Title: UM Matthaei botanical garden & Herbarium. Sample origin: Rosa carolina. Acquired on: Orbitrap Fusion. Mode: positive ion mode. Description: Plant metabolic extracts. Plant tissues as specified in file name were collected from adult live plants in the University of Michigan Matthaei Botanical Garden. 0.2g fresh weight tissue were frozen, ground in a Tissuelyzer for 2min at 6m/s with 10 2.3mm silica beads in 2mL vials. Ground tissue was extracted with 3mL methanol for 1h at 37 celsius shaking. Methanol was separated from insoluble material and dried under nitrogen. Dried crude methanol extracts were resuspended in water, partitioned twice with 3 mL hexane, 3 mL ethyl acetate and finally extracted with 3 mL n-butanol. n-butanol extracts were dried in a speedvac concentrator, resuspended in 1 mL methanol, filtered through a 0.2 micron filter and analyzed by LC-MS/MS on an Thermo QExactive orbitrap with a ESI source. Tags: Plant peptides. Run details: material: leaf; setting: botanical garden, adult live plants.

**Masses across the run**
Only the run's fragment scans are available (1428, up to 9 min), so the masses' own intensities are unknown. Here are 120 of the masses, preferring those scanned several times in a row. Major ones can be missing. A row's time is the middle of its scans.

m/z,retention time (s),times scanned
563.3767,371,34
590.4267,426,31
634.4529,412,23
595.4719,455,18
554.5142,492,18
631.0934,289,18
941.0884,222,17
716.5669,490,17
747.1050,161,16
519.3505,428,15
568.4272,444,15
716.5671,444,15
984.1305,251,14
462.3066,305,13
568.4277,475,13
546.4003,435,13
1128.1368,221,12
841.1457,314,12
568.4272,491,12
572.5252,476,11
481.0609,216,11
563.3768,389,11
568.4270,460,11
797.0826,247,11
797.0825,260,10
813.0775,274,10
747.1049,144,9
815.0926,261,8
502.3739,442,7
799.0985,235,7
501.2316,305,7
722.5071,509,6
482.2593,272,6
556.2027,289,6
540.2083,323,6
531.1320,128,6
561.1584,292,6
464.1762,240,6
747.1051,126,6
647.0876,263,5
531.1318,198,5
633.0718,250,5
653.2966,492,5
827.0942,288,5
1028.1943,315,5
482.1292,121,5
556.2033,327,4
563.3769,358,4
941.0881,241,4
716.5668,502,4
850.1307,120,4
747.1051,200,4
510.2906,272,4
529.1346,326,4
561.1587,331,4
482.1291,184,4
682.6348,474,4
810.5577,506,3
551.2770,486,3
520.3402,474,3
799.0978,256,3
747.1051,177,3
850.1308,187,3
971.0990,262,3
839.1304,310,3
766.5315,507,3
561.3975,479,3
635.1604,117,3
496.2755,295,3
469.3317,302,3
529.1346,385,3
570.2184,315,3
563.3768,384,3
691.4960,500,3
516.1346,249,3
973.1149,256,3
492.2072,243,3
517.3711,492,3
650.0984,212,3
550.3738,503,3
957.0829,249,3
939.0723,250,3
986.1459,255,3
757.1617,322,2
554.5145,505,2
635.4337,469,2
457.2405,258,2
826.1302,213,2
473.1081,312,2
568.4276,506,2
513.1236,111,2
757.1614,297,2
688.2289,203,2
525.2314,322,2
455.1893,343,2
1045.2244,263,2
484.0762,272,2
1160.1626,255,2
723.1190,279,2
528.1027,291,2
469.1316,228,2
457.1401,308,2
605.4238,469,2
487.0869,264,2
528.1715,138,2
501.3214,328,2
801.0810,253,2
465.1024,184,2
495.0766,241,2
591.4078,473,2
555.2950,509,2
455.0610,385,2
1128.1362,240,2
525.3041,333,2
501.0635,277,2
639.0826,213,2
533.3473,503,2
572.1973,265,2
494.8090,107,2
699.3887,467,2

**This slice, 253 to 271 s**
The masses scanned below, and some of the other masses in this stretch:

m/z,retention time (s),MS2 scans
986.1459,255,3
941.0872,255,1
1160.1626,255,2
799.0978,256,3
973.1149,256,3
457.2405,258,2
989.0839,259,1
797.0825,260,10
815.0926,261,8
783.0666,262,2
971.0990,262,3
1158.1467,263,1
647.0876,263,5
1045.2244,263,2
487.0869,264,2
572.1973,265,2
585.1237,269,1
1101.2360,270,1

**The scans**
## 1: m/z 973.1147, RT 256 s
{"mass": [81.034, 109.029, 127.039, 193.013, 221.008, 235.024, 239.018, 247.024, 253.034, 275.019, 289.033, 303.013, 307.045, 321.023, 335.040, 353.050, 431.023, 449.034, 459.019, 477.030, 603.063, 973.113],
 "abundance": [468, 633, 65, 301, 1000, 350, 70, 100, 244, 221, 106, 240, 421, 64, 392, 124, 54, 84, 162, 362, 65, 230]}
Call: C41H33O28+; most likely C41H32O28 as [M+H]+. No structure assigned. Confidence 0.78. Class: Tannins.
Peak formulas, by exact mass:
  973.113 = precursor
  603.063 = C26H19O17+
  477.030 = C20H13O14+
  459.019 = C20H11O13+
  449.034 = C19H13O13+
  431.023 = C19H11O12+
  353.050 = C15H13O10+
  335.040 = C15H11O9+
  307.045 = C14H11O8+
  289.033 = C14H9O7+
  275.019 = C13H7O7+
  253.034 = C11H9O7+
  247.024 = C12H7O6+
  239.018 = C10H7O7+
  235.024 = C11H7O6+
  193.013 = C9H5O5+
  127.039 = C6H7O3+
  109.029 = C6H5O2+
  81.034 = C5H5O+

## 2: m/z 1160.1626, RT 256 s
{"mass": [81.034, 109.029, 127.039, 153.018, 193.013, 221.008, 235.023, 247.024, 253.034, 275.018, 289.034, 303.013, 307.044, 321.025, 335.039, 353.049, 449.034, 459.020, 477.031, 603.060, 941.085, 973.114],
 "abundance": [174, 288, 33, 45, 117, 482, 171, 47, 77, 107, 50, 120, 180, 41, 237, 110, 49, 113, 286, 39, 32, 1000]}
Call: Small ions: 109.029 C6H5O2+, 81.034 C5H5O+.

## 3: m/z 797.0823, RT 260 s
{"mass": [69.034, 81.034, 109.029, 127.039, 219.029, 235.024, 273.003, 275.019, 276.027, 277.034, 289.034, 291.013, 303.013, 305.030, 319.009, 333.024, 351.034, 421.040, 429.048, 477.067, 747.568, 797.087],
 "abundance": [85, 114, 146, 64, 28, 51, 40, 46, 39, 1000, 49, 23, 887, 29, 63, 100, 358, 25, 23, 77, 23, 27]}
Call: Composition C35H25O22+; not identified further. Confidence 0.96. Class: Tannins.
Peak formulas, by exact mass:
  797.087 = precursor
  477.067 = C21H17O13+
  351.034 = C15H11O10+
  333.024 = C15H9O9+
  289.034 = C14H9O7+
  277.034 = C13H9O7+
  275.019 = C13H7O7+
  235.024 = C11H7O6+
  127.039 = C6H7O3+
  109.029 = C6H5O2+
  81.034 = C5H5O+
  69.034 = C4H5O+

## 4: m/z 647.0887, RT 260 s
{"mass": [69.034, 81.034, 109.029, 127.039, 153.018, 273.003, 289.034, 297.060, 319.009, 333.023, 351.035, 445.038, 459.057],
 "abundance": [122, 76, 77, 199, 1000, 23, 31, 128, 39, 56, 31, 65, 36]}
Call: Composition C28H23O18+; not identified further. Confidence 0.98. Class: Tannins.
Peak formulas, by exact mass:
  445.038 = C20H13O12+
  333.023 = C15H9O9+
  297.060 = C13H13O8+
  153.018 = C7H5O4+
  127.039 = C6H7O3+
  109.029 = C6H5O2+
  81.034 = C5H5O+
  69.034 = C4H5O+

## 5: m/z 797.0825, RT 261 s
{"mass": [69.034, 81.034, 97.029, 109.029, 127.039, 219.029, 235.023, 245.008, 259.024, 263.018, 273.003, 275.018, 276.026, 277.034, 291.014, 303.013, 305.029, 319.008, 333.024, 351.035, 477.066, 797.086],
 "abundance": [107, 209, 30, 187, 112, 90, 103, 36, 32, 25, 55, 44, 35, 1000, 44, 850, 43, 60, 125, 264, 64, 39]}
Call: Composition C35H25O22+; not identified further. Confidence 0.96. Class: Tannins.
Peak formulas, by exact mass:
  797.086 = precursor
  477.066 = C21H17O13+
  351.035 = C15H11O10+
  333.024 = C15H9O9+
  305.029 = C14H9O8+
  291.014 = C13H7O8+
  277.034 = C13H9O7+
  275.018 = C13H7O7+
  235.023 = C11H7O6+
  219.029 = C11H7O5+
  127.039 = C6H7O3+
  109.029 = C6H5O2+
  81.034 = C5H5O+
  69.034 = C4H5O+

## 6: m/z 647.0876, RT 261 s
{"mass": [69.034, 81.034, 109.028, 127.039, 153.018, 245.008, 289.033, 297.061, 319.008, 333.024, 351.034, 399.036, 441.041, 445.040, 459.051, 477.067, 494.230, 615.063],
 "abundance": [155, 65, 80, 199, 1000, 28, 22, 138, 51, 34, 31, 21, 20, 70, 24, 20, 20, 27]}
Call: Composition C28H23O18+; not identified further. Confidence 0.98.
Peak formulas, by exact mass:
  445.040 = C20H13O12+
  297.061 = C13H13O8+
  153.018 = C7H5O4+
  127.039 = C6H7O3+
  109.028 = C6H5O2+
  81.034 = C5H5O+
  69.034 = C4H5O+

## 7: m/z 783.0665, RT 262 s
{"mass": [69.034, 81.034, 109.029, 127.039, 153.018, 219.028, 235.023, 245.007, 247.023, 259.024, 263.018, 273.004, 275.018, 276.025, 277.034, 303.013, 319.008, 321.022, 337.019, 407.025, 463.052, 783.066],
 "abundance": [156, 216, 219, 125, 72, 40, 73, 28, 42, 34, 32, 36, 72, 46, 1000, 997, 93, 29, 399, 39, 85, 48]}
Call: C34H23O22+; most likely C34H22O22 as [M+H]+. No structure assigned. Confidence 0.72. Class: Tannins.
Peak formulas, by exact mass:
  783.066 = precursor
  463.052 = C20H15O13+
  337.019 = C14H9O10+
  277.034 = C13H9O7+
  275.018 = C13H7O7+
  247.023 = C12H7O6+
  235.023 = C11H7O6+
  153.018 = C7H5O4+
  127.039 = C6H7O3+
  109.029 = C6H5O2+
  81.034 = C5H5O+
  69.034 = C4H5O+

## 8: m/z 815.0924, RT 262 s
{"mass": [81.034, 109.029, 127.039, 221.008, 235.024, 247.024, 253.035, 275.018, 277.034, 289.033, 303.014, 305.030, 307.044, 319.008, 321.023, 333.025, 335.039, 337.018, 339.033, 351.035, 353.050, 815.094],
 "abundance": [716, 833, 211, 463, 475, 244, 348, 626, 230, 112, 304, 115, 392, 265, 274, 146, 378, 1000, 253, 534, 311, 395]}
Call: Composition C35H27O23+; not identified further. Confidence 0.96. Class: Tannins.
Peak formulas, by exact mass:
  815.094 = precursor
  353.050 = C15H13O10+
  351.035 = C15H11O10+
  339.033 = C14H11O10+
  337.018 = C14H9O10+
  335.039 = C15H11O9+
  333.025 = C15H9O9+
  321.023 = C14H9O9+
  307.044 = C14H11O8+
  305.030 = C14H9O8+
  277.034 = C13H9O7+
  275.018 = C13H7O7+
  253.035 = C11H9O7+
  247.024 = C12H7O6+
  235.024 = C11H7O6+
  127.039 = C6H7O3+
  109.029 = C6H5O2+
  81.034 = C5H5O+

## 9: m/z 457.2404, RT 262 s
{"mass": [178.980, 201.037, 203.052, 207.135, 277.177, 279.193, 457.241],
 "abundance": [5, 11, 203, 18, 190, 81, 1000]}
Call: C21H38NaO9+; most likely C21H38O9 as [M+Na]+. No structure assigned. Confidence 0.99. Class: Prenol lipids.
Peak formulas, by exact mass:
  457.241 = precursor
  279.193 = C15H28NaO3+
  277.177 = C15H26NaO3+
  207.135 = C11H20NaO2+
  203.052 = C6H12NaO6+
  201.037 = C6H10NaO6+

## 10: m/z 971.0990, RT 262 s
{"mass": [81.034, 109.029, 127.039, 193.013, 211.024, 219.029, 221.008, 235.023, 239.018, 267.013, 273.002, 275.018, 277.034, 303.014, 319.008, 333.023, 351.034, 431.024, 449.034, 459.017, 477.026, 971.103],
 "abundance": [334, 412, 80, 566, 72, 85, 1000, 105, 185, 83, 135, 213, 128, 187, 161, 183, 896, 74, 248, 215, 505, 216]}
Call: Tentatively O=C(O)CC1(O)C(=O)OC2C3COC(=O)c4cc(O)c(O)c(O)c4-c4c(cc(O)c(O)c4O)C(=O)OC2C(OC(=O)c2cc(O)c(O)c4c2C1C(O)C(=O)O4)C(OC(=O)c1cc(O)c(O)c(O)c1)O3 or a related isomer (C41H30O28, [M+H]+). Confidence 0.50. Class: Tannins.
Peak formulas, by exact mass:
  971.103 = precursor
  449.034 = C19H13O13+
  431.024 = C19H11O12+
  351.034 = C15H11O10+
  333.023 = C15H9O9+
  277.034 = C13H9O7+
  275.018 = C13H7O7+
  267.013 = C11H7O8+
  239.018 = C10H7O7+
  235.023 = C11H7O6+
  219.029 = C11H7O5+
  211.024 = C9H7O6+
  193.013 = C9H5O5+
  127.039 = C6H7O3+
  109.029 = C6H5O2+
  81.034 = C5H5O+

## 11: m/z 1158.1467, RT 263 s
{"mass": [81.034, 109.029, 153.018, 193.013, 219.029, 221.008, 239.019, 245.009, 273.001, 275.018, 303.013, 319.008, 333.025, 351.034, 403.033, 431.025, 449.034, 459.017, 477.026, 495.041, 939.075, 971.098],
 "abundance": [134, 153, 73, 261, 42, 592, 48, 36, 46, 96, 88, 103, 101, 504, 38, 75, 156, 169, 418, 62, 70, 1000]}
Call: Small ions: 109.029 C6H5O2+, 81.034 C5H5O+.

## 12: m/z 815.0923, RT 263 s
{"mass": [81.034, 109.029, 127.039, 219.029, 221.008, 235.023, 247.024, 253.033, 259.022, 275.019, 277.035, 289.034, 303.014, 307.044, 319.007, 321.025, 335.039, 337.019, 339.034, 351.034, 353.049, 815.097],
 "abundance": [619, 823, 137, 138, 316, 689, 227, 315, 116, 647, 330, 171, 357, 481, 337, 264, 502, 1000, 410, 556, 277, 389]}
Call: Composition C35H27O23+; not identified further. Confidence 0.96. Class: Tannins.
Peak formulas, by exact mass:
  815.097 = precursor
  353.049 = C15H13O10+
  351.034 = C15H11O10+
  339.034 = C14H11O10+
  337.019 = C14H9O10+
  335.039 = C15H11O9+
  321.025 = C14H9O9+
  307.044 = C14H11O8+
  289.034 = C14H9O7+
  277.035 = C13H9O7+
  275.019 = C13H7O7+
  247.024 = C12H7O6+
  235.023 = C11H7O6+
  219.029 = C11H7O5+
  127.039 = C6H7O3+
  109.029 = C6H5O2+
  81.034 = C5H5O+

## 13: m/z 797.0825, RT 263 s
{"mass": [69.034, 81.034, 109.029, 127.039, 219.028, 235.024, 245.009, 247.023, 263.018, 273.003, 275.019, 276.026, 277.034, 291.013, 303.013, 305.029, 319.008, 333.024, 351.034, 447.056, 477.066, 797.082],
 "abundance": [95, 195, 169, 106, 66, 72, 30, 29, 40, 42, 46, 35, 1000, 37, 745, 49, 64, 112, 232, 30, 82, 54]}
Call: Composition C35H25O22+; not identified further. Confidence 0.96. Class: Tannins.
Peak formulas, by exact mass:
  797.082 = precursor
  477.066 = C21H17O13+
  351.034 = C15H11O10+
  333.024 = C15H9O9+
  305.029 = C14H9O8+
  277.034 = C13H9O7+
  275.019 = C13H7O7+
  263.018 = C12H7O7+
  235.024 = C11H7O6+
  219.028 = C11H7O5+
  127.039 = C6H7O3+
  109.029 = C6H5O2+
  81.034 = C5H5O+
  69.034 = C4H5O+

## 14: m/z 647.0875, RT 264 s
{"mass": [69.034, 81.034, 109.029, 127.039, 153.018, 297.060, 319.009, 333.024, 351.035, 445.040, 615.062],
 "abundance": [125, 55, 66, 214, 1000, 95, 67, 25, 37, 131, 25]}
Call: Composition C28H23O18+; not identified further. Confidence 0.98. Class: Tannins.
Peak formulas, by exact mass:
  445.040 = C20H13O12+
  297.060 = C13H13O8+
  153.018 = C7H5O4+
  127.039 = C6H7O3+
  109.029 = C6H5O2+
  81.034 = C5H5O+
  69.034 = C4H5O+

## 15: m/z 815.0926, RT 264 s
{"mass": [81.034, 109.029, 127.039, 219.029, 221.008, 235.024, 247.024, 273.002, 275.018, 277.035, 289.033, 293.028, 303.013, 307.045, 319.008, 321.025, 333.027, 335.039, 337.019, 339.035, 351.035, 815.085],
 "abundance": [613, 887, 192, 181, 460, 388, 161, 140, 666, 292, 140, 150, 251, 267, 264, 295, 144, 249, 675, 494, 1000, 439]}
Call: C35H27O23+; most likely C35H26O23 as [M+H]+. No structure assigned. Confidence 0.82. Class: Tannins.
Peak formulas, by exact mass:
  815.085 = precursor
  351.035 = C15H11O10+
  339.035 = C14H11O10+
  337.019 = C14H9O10+
  335.039 = C15H11O9+
  321.025 = C14H9O9+
  307.045 = C14H11O8+
  293.028 = C13H9O8+
  289.033 = C14H9O7+
  277.035 = C13H9O7+
  275.018 = C13H7O7+
  247.024 = C12H7O6+
  235.024 = C11H7O6+
  219.029 = C11H7O5+
  127.039 = C6H7O3+
  109.029 = C6H5O2+
  81.034 = C5H5O+

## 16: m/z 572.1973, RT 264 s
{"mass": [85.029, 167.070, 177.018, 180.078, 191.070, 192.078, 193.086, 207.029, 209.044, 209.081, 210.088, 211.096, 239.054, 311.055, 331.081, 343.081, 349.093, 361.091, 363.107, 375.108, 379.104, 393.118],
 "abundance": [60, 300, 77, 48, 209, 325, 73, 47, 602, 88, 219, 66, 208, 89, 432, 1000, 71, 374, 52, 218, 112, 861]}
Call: C25H34NO14+; most likely C25H30O14 as [M+NH4]+. No structure assigned. Confidence 0.99.
Peak formulas, by exact mass:
  393.118 = C19H21O9+
  379.104 = C18H19O9+
  375.108 = C19H19O8+
  363.107 = C18H19O8+
  361.091 = C18H17O8+
  349.093 = C17H17O8+
  331.081 = C17H15O7+
  311.055 = C17H11O6+
  239.054 = C11H11O6+
  211.096 = C11H15O4+
  210.088 = C11H14O4+•
  209.081 = C11H13O4+
  209.044 = C10H9O5+
  207.029 = C10H7O5+
  193.086 = C11H13O3+
  192.078 = C11H12O3+•
  191.070 = C11H11O3+
  177.018 = C9H5O4+
  167.070 = C9H11O3+
  85.029 = C4H5O2+

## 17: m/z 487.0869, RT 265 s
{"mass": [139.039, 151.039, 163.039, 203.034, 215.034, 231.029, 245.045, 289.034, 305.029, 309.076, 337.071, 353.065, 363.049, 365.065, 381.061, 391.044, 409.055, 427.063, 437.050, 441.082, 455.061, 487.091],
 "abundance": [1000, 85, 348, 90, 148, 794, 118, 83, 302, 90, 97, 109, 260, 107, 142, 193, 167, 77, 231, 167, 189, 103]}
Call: Composition C23H19O12+; not identified further. Confidence 0.95.
Peak formulas, by exact mass:
  487.091 = precursor
  455.061 = C22H15O11+
  441.082 = C22H17O10+
  437.050 = C22H13O10+
  409.055 = C21H13O9+
  391.044 = C21H11O8+
  381.061 = C20H13O8+
  365.065 = C20H13O7+
  363.049 = C20H11O7+
  353.065 = C19H13O7+
  337.071 = C19H13O6+
  309.076 = C18H13O5+
  305.029 = C14H9O8+
  289.034 = C14H9O7+
  245.045 = C13H9O5+
  231.029 = C12H7O5+
  215.034 = C12H7O4+
  203.034 = C11H7O4+
  163.039 = C9H7O3+
  151.039 = C8H7O3+
  139.039 = C7H7O3+

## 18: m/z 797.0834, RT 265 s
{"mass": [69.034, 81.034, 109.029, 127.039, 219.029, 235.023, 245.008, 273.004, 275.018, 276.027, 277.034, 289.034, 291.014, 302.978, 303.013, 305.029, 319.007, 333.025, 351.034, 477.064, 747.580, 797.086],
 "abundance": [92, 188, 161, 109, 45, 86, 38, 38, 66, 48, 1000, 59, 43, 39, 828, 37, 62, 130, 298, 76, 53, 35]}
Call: Appears at about the same time as scan 15, and the two masses fit one molecule, C35H26O23, as [M+H]+ there and [M+H-H2O]+ here. So this ion is probably C35H25O22+.
Peak formulas, by exact mass:
  797.086 = precursor
  351.034 = C15H11O10+
  333.025 = C15H9O9+
  291.014 = C13H7O8+
  289.034 = C14H9O7+
  277.034 = C13H9O7+
  275.018 = C13H7O7+
  235.023 = C11H7O6+
  219.029 = C11H7O5+
  127.039 = C6H7O3+
  109.029 = C6H5O2+
  81.034 = C5H5O+
  69.034 = C4H5O+

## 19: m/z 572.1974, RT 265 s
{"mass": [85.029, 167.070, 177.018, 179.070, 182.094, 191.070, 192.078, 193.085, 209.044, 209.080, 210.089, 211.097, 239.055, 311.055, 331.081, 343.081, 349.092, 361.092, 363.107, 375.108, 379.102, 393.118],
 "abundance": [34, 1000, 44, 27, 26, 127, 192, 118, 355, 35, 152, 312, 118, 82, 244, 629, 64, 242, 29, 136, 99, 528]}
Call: C25H34NO14+; most likely C25H30O14 as [M+NH4]+. No structure assigned. Confidence 0.99.
Peak formulas, by exact mass:
  393.118 = C19H21O9+
  379.102 = C18H19O9+
  375.108 = C19H19O8+
  361.092 = C18H17O8+
  349.092 = C17H17O8+
  331.081 = C17H15O7+
  311.055 = C17H11O6+
  239.055 = C11H11O6+
  211.097 = C11H15O4+
  210.089 = C11H14O4+•
  209.044 = C10H9O5+
  193.085 = C11H13O3+
  192.078 = C11H12O3+•
  191.070 = C11H11O3+
  177.018 = C9H5O4+
  167.070 = C9H11O3+

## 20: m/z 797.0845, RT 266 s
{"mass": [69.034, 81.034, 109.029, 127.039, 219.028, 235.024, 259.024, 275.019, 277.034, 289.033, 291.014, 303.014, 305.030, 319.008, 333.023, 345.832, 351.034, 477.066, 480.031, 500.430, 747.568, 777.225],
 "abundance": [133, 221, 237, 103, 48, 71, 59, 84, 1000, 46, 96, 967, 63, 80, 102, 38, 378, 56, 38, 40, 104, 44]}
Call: Appears at about the same time as scan 15, and the two masses fit one molecule, C35H26O23, as [M+H]+ there and [M+H-H2O]+ here. The ion is then C35H25O22+.
Peak formulas, by exact mass:
  477.066 = C21H17O13+
  351.034 = C15H11O10+
  333.023 = C15H9O9+
  305.030 = C14H9O8+
  291.014 = C13H7O8+
  289.033 = C14H9O7+
  277.034 = C13H9O7+
  275.019 = C13H7O7+
  259.024 = C13H7O6+
  235.024 = C11H7O6+
  219.028 = C11H7O5+
  127.039 = C6H7O3+
  109.029 = C6H5O2+
  81.034 = C5H5O+
  69.034 = C4H5O+

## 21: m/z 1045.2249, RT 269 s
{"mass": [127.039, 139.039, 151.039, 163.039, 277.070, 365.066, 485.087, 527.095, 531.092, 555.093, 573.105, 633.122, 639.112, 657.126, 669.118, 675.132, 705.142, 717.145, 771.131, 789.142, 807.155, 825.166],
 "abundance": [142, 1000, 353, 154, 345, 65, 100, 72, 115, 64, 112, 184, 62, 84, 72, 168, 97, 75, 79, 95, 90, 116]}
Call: Best ion formula, uncertain: C50H45O25+. Confidence 0.64.
Peak formulas, by exact mass:
  825.166 = C42H33O18+
  807.155 = C42H31O17+
  789.142 = C42H29O16+
  717.145 = C36H29O16+
  675.132 = C34H27O15+
  669.118 = C24H29O22+
  657.126 = C34H25O14+
  639.112 = C34H23O13+
  633.122 = C32H25O14+
  485.087 = C27H17O9+
  365.066 = C20H13O7+
  277.070 = C14H13O6+
  163.039 = C9H7O3+
  151.039 = C8H7O3+
  139.039 = C7H7O3+
  127.039 = C6H7O3+

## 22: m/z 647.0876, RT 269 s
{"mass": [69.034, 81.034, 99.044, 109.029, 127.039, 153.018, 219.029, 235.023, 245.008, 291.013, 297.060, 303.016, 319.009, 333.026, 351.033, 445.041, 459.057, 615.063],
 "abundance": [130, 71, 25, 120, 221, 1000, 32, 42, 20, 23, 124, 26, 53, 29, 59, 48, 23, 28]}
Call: Composition C28H23O18+; not identified further. Confidence 0.98.
Peak formulas, by exact mass:
  445.041 = C20H13O12+
  351.033 = C15H11O10+
  297.060 = C13H13O8+
  235.023 = C11H7O6+
  153.018 = C7H5O4+
  127.039 = C6H7O3+
  109.029 = C6H5O2+
  81.034 = C5H5O+
  69.034 = C4H5O+

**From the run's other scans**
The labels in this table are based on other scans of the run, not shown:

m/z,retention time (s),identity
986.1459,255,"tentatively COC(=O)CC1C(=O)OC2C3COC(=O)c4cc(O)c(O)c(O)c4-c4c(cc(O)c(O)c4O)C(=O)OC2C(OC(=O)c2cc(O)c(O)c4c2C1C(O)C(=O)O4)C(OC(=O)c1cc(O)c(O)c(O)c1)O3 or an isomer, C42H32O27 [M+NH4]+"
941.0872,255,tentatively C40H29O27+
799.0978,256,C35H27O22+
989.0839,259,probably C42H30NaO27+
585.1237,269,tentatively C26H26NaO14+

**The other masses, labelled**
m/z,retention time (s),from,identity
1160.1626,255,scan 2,unlabelled
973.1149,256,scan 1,probably C41H32O28 [M+H]+
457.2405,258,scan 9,probably C21H38O9 [M+Na]+
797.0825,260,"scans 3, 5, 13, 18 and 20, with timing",probably [M+H-H2O]+ of the molecule that gives 815.0926 (C35H26O23)
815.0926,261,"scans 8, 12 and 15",probably C35H26O23 [M+H]+
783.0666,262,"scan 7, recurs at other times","probably C34H22O22 [M+H]+ (perhaps background, or a peak's tail)"
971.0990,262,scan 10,"tentatively O=C(O)CC1(O)C(=O)OC2C3COC(=O)c4cc(O)c(O)c(O)c4-c4c(cc(O)c(O)c4O)C(=O)OC2C(OC(=O)c2cc(O)c(O)c4c2C1C(O)C(=O)O4)C(OC(=O)c1cc(O)c(O)c(O)c1)O3 or an isomer, C41H30O28 [M+H]+"
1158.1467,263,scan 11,unlabelled
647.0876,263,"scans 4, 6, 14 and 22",C28H23O18+
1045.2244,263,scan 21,tentatively C50H45O25+
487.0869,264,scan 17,C23H19O12+
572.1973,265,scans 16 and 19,probably C25H30O14 [M+NH4]+
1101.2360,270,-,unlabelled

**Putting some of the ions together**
- At 261 s, 2 masses probably come from one molecule, C35H26O23: 815.0926 [M+H]+ and 797.0825 [M+H-H2O]+.